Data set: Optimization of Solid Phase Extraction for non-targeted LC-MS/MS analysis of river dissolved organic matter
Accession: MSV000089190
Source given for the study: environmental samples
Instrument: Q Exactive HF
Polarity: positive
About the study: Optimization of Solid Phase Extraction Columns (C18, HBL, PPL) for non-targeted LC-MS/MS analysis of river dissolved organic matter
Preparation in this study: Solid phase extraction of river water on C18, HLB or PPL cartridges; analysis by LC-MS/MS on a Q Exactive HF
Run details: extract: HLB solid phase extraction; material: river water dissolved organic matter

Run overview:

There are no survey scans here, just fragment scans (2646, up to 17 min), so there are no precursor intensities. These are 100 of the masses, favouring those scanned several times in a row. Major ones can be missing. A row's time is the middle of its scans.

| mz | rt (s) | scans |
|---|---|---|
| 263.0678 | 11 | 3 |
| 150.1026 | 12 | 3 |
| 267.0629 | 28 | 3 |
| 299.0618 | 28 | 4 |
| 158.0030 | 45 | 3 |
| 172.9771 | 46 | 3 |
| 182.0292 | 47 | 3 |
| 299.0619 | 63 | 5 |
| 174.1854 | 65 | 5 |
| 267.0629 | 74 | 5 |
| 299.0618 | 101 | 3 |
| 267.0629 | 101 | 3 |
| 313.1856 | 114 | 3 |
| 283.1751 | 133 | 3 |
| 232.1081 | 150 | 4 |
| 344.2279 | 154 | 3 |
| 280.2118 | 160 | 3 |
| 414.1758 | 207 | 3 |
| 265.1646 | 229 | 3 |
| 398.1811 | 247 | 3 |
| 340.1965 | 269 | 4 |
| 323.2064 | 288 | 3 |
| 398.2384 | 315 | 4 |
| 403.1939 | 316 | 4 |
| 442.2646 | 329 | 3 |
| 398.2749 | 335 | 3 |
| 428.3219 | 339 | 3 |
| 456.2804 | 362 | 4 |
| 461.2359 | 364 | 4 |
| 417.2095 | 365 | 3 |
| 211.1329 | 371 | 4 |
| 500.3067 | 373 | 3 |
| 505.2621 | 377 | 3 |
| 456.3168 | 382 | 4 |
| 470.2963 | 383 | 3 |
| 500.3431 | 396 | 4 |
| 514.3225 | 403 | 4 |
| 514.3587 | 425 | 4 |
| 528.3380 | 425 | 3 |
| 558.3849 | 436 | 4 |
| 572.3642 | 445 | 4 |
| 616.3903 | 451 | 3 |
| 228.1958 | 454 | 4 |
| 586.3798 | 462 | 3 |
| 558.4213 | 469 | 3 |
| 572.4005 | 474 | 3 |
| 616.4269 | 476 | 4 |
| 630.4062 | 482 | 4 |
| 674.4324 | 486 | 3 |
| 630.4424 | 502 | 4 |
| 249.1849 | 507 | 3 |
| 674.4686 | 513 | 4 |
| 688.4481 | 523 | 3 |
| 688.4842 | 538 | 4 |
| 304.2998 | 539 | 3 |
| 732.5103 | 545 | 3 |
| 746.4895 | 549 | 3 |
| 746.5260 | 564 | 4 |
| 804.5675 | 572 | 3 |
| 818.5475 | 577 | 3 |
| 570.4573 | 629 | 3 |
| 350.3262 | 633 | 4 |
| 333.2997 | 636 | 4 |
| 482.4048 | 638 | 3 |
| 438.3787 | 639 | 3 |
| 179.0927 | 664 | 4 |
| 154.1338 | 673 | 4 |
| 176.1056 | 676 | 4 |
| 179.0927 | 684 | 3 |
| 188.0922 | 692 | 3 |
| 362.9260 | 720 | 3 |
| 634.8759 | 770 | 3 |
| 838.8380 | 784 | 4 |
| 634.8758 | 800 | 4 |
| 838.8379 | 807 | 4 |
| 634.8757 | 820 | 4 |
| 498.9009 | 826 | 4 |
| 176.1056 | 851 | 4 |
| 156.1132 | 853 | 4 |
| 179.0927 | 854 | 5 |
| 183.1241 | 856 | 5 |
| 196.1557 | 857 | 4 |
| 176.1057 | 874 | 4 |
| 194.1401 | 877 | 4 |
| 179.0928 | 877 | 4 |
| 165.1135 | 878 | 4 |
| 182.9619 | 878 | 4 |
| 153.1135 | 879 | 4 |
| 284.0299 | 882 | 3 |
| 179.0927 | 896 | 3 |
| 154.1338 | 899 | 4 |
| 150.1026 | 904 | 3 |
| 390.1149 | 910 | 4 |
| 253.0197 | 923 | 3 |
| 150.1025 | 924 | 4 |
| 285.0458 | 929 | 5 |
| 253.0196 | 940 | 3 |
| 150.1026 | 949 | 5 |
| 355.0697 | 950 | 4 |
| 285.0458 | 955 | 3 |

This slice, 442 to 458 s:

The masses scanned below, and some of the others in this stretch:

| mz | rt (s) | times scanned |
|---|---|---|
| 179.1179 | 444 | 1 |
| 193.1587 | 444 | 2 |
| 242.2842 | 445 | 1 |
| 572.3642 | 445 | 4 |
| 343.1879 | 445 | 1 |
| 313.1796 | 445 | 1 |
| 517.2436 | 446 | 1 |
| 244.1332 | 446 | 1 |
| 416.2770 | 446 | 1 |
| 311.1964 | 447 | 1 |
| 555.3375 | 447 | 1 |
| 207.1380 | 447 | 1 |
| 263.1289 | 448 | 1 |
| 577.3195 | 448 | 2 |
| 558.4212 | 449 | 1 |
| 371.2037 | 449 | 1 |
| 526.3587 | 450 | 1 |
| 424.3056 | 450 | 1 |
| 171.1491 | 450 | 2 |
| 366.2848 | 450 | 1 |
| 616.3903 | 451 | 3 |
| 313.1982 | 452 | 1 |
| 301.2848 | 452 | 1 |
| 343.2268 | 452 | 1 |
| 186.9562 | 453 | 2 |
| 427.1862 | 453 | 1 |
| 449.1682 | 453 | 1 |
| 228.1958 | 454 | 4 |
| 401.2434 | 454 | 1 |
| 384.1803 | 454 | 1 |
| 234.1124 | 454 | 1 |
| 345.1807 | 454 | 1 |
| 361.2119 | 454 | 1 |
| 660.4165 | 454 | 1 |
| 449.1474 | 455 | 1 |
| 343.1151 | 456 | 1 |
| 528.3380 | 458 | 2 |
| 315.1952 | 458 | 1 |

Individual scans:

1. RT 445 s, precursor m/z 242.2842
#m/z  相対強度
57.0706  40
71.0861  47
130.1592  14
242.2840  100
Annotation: Ion formula C16H36N+; adduct and structure open. Confidence 1.00.
Fragment ions: m/z 242.2840 C16H36N+ (precursor) | m/z 130.1592 C8H20N+ | m/z 71.0861 C5H11+ | m/z 57.0706 C4H9+

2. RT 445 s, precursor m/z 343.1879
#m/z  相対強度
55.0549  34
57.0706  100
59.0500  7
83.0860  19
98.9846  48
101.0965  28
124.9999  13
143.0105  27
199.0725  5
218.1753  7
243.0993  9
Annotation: Likely formula C14H31O7P ([M+H]+, ion C14H32O7P+). Confidence 0.96.
Fragment ions: m/z 243.0993 C8H20O6P+ | m/z 199.0725 C6H16O5P+ | m/z 143.0105 C2H8O5P+ | m/z 124.9999 C2H6O4P+ | m/z 101.0965 C6H13O+ | m/z 98.9846 H4O4P+ | m/z 83.0860 C6H11+ | m/z 59.0500 C3H7O+ | m/z 57.0706 C4H9+ | m/z 55.0549 C4H7+

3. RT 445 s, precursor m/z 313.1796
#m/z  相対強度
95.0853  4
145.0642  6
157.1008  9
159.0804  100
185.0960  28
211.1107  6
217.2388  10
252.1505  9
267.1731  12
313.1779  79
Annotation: Ranked ion formulas (unconfirmed): C20H25O3+ 0.96. Under C20H25O3+: fragments: 185.0960 C13H13O+, 159.0804 C11H11O+, 157.1008 C12H13+, 145.0642 C10H9O+, 95.0853 C7H11+. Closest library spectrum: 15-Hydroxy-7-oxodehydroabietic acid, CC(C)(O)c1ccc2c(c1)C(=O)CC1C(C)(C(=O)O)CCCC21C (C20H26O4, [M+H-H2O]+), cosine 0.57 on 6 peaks; too weak to name it.

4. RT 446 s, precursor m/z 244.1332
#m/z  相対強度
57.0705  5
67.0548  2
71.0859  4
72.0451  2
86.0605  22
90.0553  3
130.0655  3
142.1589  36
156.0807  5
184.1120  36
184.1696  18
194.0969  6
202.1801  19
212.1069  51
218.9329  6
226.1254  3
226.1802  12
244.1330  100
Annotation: Ion formula C15H18NO2+; adduct and structure open. Confidence 0.99.
Fragment ions: m/z 244.1330 C15H18NO2+ (precursor) | m/z 212.1069 C14H14NO+ (loss of CH4O) | m/z 194.0969 C14H12N+ | m/z 184.1120 C13H14N+ (loss of C2H4O2) | m/z 156.0807 C11H10N+ (loss of C4H8O2) | m/z 130.0655 C9H8N+ | m/z 90.0553 C3H8NO2+ | m/z 86.0605 C4H8NO+ | m/z 72.0451 C3H6NO+ | m/z 71.0859 C5H11+ | m/z 67.0548 C5H7+ | m/z 57.0705 C4H9+

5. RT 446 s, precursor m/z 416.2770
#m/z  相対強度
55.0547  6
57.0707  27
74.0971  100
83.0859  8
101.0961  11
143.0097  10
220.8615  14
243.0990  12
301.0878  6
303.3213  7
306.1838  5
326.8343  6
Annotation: Ion formula C18H43NO7P+; adduct and structure open. Confidence 0.99.
Fragment ions: m/z 243.0990 C8H20O6P+ | m/z 143.0097 C2H8O5P+ | m/z 101.0961 C6H13O+ | m/z 83.0859 C6H11+ | m/z 57.0707 C4H9+ | m/z 55.0547 C4H7+

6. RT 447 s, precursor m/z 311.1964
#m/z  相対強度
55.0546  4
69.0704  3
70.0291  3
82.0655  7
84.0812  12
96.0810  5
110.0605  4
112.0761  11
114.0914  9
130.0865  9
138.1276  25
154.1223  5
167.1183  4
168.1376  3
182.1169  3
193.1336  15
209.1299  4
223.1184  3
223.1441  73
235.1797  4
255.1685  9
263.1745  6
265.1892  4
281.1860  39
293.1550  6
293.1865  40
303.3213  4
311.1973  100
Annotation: Likely formula C16H26N2O4 ([M+H]+, ion C16H27N2O4+). Confidence 0.81.
Structure candidates for C16H26N2O4 [M+H]+, most likely first: CC(C)CC1C(=O)N2CCCC2C2(O)OC(C(C)C)C(=O)N12 (32%) | CC(C)(O)C1COC(C2(C3=NC(C(C)(C)O)CO3)CCC2)=N1 (4%) | CCCC(C)C1(CC)C(=O)N(CC2CO2)C(=O)N1CC1CO1 (3%) | not listed (61%)
Fragment ions: m/z 311.1973 C16H27N2O4+ (precursor) | m/z 293.1865 C16H25N2O3+ (loss of H2O) | m/z 281.1860 C15H25N2O3+ (loss of CH2O) | m/z 223.1441 C12H19N2O2+ (loss of C4H8O2) | m/z 193.1336 C11H17N2O+ | m/z 182.1169 C10H16NO2+ | m/z 168.1376 C10H18NO+ | m/z 167.1183 C9H15N2O+ | m/z 154.1223 C9H16NO+ | m/z 138.1276 C9H16N+ | m/z 130.0865 C6H12NO2+ | m/z 114.0914 C6H12NO+ | m/z 112.0761 C6H10NO+ | m/z 110.0605 C6H8NO+ | m/z 96.0810 C6H10N+ | m/z 84.0812 C5H10N+ | m/z 82.0655 C5H8N+ | m/z 70.0291 C3H4NO+ | m/z 69.0704 C5H9+ | m/z 55.0546 C4H7+

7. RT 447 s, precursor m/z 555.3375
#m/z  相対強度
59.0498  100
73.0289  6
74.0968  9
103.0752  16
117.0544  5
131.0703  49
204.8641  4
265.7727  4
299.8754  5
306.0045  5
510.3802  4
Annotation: Best ion formula, uncertain: C26H51O12+. Confidence 0.77.
Fragment ions: m/z 131.0703 C6H11O3+ | m/z 117.0544 C5H9O3+ | m/z 103.0752 C5H11O2+ | m/z 73.0289 C3H5O2+ | m/z 59.0498 C3H7O+

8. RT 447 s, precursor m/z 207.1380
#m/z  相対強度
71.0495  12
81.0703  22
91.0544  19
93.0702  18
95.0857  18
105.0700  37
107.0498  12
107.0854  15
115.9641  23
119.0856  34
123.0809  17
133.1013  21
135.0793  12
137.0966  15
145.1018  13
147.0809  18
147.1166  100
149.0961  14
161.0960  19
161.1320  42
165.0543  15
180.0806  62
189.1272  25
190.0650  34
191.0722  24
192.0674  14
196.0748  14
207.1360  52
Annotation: Ion formula C13H19O2+; adduct and structure open. Confidence 0.99.
Fragment ions: m/z 207.1360 C13H19O2+ (precursor) | m/z 189.1272 C13H17O+ (loss of H2O) | m/z 161.1320 C12H17+ (loss of CH2O2) | m/z 161.0960 C11H13O+ (loss of C2H6O) | m/z 149.0961 C10H13O+ (loss of C3H6O) | m/z 147.1166 C11H15+ (loss of C2H4O2) | m/z 147.0809 C10H11O+ (loss of C3H8O) | m/z 145.1018 C11H13+ (loss of C2H6O2) | m/z 137.0966 C9H13O+ (loss of C4H6O) | m/z 133.1013 C10H13+ (loss of C3H6O2) | m/z 123.0809 C8H11O+ (loss of C5H8O) | m/z 119.0856 C9H11+ (loss of C4H8O2) | m/z 107.0854 C8H11+ | m/z 107.0498 C7H7O+ | m/z 105.0700 C8H9+ | m/z 95.0857 C7H11+ | m/z 93.0702 C7H9+ | m/z 91.0544 C7H7+ | m/z 81.0703 C6H9+ | m/z 71.0495 C4H7O+

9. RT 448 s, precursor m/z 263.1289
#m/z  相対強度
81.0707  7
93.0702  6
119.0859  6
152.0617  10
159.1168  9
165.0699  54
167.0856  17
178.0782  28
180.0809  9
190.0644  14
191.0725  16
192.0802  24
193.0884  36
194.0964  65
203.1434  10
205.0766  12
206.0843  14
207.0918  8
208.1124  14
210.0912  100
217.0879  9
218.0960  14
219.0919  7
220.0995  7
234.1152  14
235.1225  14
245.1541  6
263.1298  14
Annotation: Small ions: 159.1168 C12H15+, 119.0859 C9H11+, 93.0702 C7H9+.

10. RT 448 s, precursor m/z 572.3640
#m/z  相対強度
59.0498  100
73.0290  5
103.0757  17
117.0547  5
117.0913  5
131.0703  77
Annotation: Likely formula C26H50O12 ([M+NH4]+, ion C26H54NO12+). Confidence 0.98.
Fragment ions: m/z 131.0703 C6H11O3+ | m/z 117.0913 C6H13O2+ | m/z 117.0547 C5H9O3+ | m/z 103.0757 C5H11O2+ | m/z 73.0290 C3H5O2+ | m/z 59.0498 C3H7O+

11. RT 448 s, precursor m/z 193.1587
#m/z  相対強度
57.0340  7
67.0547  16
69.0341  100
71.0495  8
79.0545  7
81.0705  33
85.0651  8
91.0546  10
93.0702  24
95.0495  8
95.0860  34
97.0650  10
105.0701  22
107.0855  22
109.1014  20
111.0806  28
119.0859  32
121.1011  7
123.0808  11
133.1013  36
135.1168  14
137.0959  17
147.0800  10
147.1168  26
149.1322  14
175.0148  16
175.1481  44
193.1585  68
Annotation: Ion formula C13H21O+; adduct and structure open. Possibly formed in the source. Confidence 1.00.
Fragment ions: m/z 193.1585 C13H21O+ (precursor) | m/z 175.1481 C13H19+ (loss of H2O) | m/z 149.1322 C11H17+ (loss of C2H4O) | m/z 147.1168 C11H15+ (loss of C2H6O) | m/z 137.0959 C9H13O+ (loss of C4H8) | m/z 135.1168 C10H15+ (loss of C3H6O) | m/z 133.1013 C10H13+ (loss of C3H8O) | m/z 123.0808 C8H11O+ (loss of C5H10) | m/z 121.1011 C9H13+ (loss of C4H8O) | m/z 119.0859 C9H11+ (loss of C4H10O) | m/z 111.0806 C7H11O+ (loss of C6H10) | m/z 109.1014 C8H13+ (loss of C5H8O) | m/z 107.0855 C8H11+ (loss of C5H10O) | m/z 105.0701 C8H9+ (loss of C5H12O) | m/z 97.0650 C6H9O+ (loss of C7H12) | m/z 95.0860 C7H11+ (loss of C6H10O) | m/z 95.0495 C6H7O+ (loss of C7H14) | m/z 93.0702 C7H9+ | m/z 91.0546 C7H7+ | m/z 85.0651 C5H9O+ | m/z 81.0705 C6H9+ | m/z 79.0545 C6H7+ | m/z 71.0495 C4H7O+ | m/z 69.0341 C4H5O+ | m/z 67.0547 C5H7+ | m/z 57.0340 C3H5O+

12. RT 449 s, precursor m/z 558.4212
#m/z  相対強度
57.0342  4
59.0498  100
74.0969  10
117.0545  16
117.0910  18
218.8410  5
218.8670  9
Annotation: [M+NH4]+ of C27H56O10: PPG (9), CC(O)COC(C)COC(C)COC(C)COC(C)COC(C)COC(C)COC(C)COC(C)CO. Confidence 0.93.
Structure candidates for C27H56O10 [M+NH4]+, most likely first: PPG (9), CC(O)COC(C)COC(C)COC(C)COC(C)COC(C)COC(C)COC(C)COC(C)CO (93%) | not listed (7%)
Fragment ions: m/z 117.0910 C6H13O2+ | m/z 117.0545 C5H9O3+ | m/z 59.0498 C3H7O+ | m/z 57.0342 C3H5O+

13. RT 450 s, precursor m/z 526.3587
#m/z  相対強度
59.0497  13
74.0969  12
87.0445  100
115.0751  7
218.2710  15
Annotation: Ranked ion formulas (unconfirmed): C25H52NO10+ 0.67. Under C25H52NO10+: assigned ions: 115.0751 C6H11O2+, 87.0445 C4H7O2+, 59.0497 C3H7O+.

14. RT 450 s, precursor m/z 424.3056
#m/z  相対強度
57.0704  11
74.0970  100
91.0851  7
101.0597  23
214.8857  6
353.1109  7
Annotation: Ion formula C24H42NO5+; adduct and structure open. Confidence 0.97.
Fragment ions: m/z 101.0597 C5H9O2+ | m/z 74.0970 C4H12N+ | m/z 57.0704 C4H9+

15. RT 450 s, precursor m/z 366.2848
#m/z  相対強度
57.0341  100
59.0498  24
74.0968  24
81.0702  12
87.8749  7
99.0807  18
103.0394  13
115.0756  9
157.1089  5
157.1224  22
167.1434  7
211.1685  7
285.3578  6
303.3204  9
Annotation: Ion formula C18H40NO6+; adduct and structure open. Confidence 1.00.
Fragment ions: m/z 167.1434 C11H19O+ | m/z 157.1224 C9H17O2+ | m/z 115.0756 C6H11O2+ | m/z 103.0394 C4H7O3+ | m/z 99.0807 C6H11O+ | m/z 81.0702 C6H9+ | m/z 59.0498 C3H7O+ | m/z 57.0341 C3H5O+

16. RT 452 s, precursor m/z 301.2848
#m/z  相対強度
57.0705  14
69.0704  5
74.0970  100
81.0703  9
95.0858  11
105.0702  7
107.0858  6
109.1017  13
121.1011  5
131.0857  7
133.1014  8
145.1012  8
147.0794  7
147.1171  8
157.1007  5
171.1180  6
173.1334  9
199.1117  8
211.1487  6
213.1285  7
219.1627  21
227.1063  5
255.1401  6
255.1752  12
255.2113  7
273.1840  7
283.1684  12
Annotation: Best ion formula, uncertain: C17H37N2O2+. This scan alone may not settle the call. Confidence 0.69.
Fragment ions: m/z 147.1171 C11H15+ | m/z 145.1012 C11H13+ | m/z 133.1014 C10H13+ | m/z 131.0857 C10H11+ | m/z 121.1011 C9H13+ | m/z 109.1017 C8H13+ | m/z 107.0858 C8H11+ | m/z 105.0702 C8H9+ | m/z 95.0858 C7H11+ | m/z 81.0703 C6H9+ | m/z 74.0970 C4H12N+ | m/z 69.0704 C5H9+ | m/z 57.0705 C4H9+

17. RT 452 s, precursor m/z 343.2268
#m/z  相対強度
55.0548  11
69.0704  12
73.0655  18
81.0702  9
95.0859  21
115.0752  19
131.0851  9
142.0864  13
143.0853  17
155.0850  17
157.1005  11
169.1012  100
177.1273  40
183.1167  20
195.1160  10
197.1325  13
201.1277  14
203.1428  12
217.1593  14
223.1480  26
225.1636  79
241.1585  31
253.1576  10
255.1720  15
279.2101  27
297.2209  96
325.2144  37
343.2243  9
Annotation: Ion formula C22H31O3+; adduct and structure open. Confidence 1.00.
Fragment ions: m/z 343.2243 C22H31O3+ (precursor) | m/z 297.2209 C21H29O+ (loss of CH2O2) | m/z 279.2101 C21H27+ (loss of CH2O2 + H2O) | m/z 241.1585 C17H21O+ | m/z 225.1636 C17H21+ | m/z 223.1480 C17H19+ | m/z 217.1593 C15H21O+ | m/z 203.1428 C14H19O+ | m/z 201.1277 C14H17O+ | m/z 197.1325 C15H17+ | m/z 183.1167 C14H15+ | m/z 177.1273 C12H17O+ | m/z 169.1012 C13H13+ | m/z 157.1005 C12H13+ | m/z 155.0850 C12H11+ | m/z 143.0853 C11H11+ | m/z 131.0851 C10H11+ | m/z 115.0752 C6H11O2+ | m/z 95.0859 C7H11+ | m/z 81.0702 C6H9+ | m/z 73.0655 C4H9O+ | m/z 69.0704 C5H9+ | m/z 55.0548 C4H7+

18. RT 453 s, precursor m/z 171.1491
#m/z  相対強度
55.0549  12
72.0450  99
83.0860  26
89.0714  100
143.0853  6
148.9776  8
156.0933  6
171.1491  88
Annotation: Likely formula C9H18N2O ([M+H]+, ion C9H19N2O+). Confidence 0.90.
Structure candidates for C9H18N2O [M+H]+, most likely first: 3-Cyclohexyl-1,1-dimethylurea, CN(C)C(=O)NC1CCCCC1 (24%) | not listed (76%)
Fragment ions: m/z 171.1491 C9H19N2O+ (precursor) | m/z 89.0714 C3H9N2O+ (loss of C6H10) | m/z 83.0860 C6H11+ (loss of C3H8N2O) | m/z 72.0450 C3H6NO+ (loss of C6H13N) | m/z 55.0549 C4H7+

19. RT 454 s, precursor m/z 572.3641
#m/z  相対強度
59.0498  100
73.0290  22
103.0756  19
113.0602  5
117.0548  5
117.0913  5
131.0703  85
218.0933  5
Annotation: Likely formula C26H50O12 ([M+NH4]+, ion C26H54NO12+). Confidence 0.98.
Fragment ions: m/z 131.0703 C6H11O3+ | m/z 117.0913 C6H13O2+ | m/z 117.0548 C5H9O3+ | m/z 113.0602 C6H9O2+ | m/z 103.0756 C5H11O2+ | m/z 73.0290 C3H5O2+ | m/z 59.0498 C3H7O+

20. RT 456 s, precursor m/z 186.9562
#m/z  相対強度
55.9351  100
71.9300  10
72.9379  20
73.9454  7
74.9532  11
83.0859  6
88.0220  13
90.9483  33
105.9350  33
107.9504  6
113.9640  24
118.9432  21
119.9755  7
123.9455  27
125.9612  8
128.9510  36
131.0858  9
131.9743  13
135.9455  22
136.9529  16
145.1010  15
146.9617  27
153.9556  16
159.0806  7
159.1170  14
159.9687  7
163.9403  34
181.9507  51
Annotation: Reads as inorganic or metal-containing ion. Confidence 0.80.

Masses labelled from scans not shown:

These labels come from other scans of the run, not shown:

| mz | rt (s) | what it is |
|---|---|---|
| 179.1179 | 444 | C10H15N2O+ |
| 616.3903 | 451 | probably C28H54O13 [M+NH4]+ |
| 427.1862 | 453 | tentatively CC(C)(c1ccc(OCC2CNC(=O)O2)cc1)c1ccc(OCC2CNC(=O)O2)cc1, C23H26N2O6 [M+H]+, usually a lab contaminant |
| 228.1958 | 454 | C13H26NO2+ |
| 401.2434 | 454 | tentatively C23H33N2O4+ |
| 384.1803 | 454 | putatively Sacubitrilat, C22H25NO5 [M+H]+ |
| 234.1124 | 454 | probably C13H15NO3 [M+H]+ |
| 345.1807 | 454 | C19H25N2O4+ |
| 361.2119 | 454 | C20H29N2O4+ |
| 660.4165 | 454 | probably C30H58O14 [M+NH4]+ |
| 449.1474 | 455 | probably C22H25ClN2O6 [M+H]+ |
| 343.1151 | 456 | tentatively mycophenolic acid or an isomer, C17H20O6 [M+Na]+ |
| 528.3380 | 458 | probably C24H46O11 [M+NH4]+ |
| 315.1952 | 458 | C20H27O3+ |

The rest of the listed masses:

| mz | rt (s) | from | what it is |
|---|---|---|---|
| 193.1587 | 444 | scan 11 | C13H21O+ |
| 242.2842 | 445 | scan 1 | C16H36N+ |
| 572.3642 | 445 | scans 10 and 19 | probably C26H50O12 [M+NH4]+ |
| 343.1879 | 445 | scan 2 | probably C14H31O7P [M+H]+ |
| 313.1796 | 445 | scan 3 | unlabelled |
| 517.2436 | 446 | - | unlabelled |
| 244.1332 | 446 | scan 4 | C15H18NO2+ |
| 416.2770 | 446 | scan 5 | C18H43NO7P+ |
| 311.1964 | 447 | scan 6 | probably C16H26N2O4 [M+H]+ |
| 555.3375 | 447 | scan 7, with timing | probably [M+H]+ of the molecule that gives 572.3642 (C26H50O12) |
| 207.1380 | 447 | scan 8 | C13H19O2+ |
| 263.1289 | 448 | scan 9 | unlabelled |
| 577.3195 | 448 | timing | probably [M+Na]+ of the molecule that gives 572.3642 (C26H50O12) |
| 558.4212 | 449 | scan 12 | PPG (9), C27H56O10 [M+NH4]+, usually a lab contaminant |
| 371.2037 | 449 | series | probably a PEG-type polymer or detergent, one of a series 44.026 Da apart in neutral mass |
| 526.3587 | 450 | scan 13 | unlabelled |
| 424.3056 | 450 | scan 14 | C24H42NO5+ |
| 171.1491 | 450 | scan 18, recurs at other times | probably C9H18N2O [M+H]+ (perhaps background, or a peak's tail) |
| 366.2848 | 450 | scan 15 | C18H40NO6+ |
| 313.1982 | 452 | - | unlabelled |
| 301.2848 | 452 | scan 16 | tentatively C17H37N2O2+ |
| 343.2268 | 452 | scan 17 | C22H31O3+ |
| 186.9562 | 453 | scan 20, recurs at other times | probably an inorganic or metal-containing ion (perhaps background, or a peak's tail) |
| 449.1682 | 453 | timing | probably [M+Na]+ of the molecule that gives 427.1862 (C23H26N2O6), usually a lab contaminant |

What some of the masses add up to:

- At 445 s, 3 masses probably come from one molecule, C26H50O12: 572.3642 [M+NH4]+, 555.3375 [M+H]+ and 577.3195 [M+Na]+.
- At 453 s, 2 masses probably come from one molecule, tentatively CC(C)(c1ccc(OCC2CNC(=O)O2)cc1)c1ccc(OCC2CNC(=O)O2)cc1 (C23H26N2O6), usually a lab contaminant: 427.1862 [M+H]+ and 449.1682 [M+Na]+.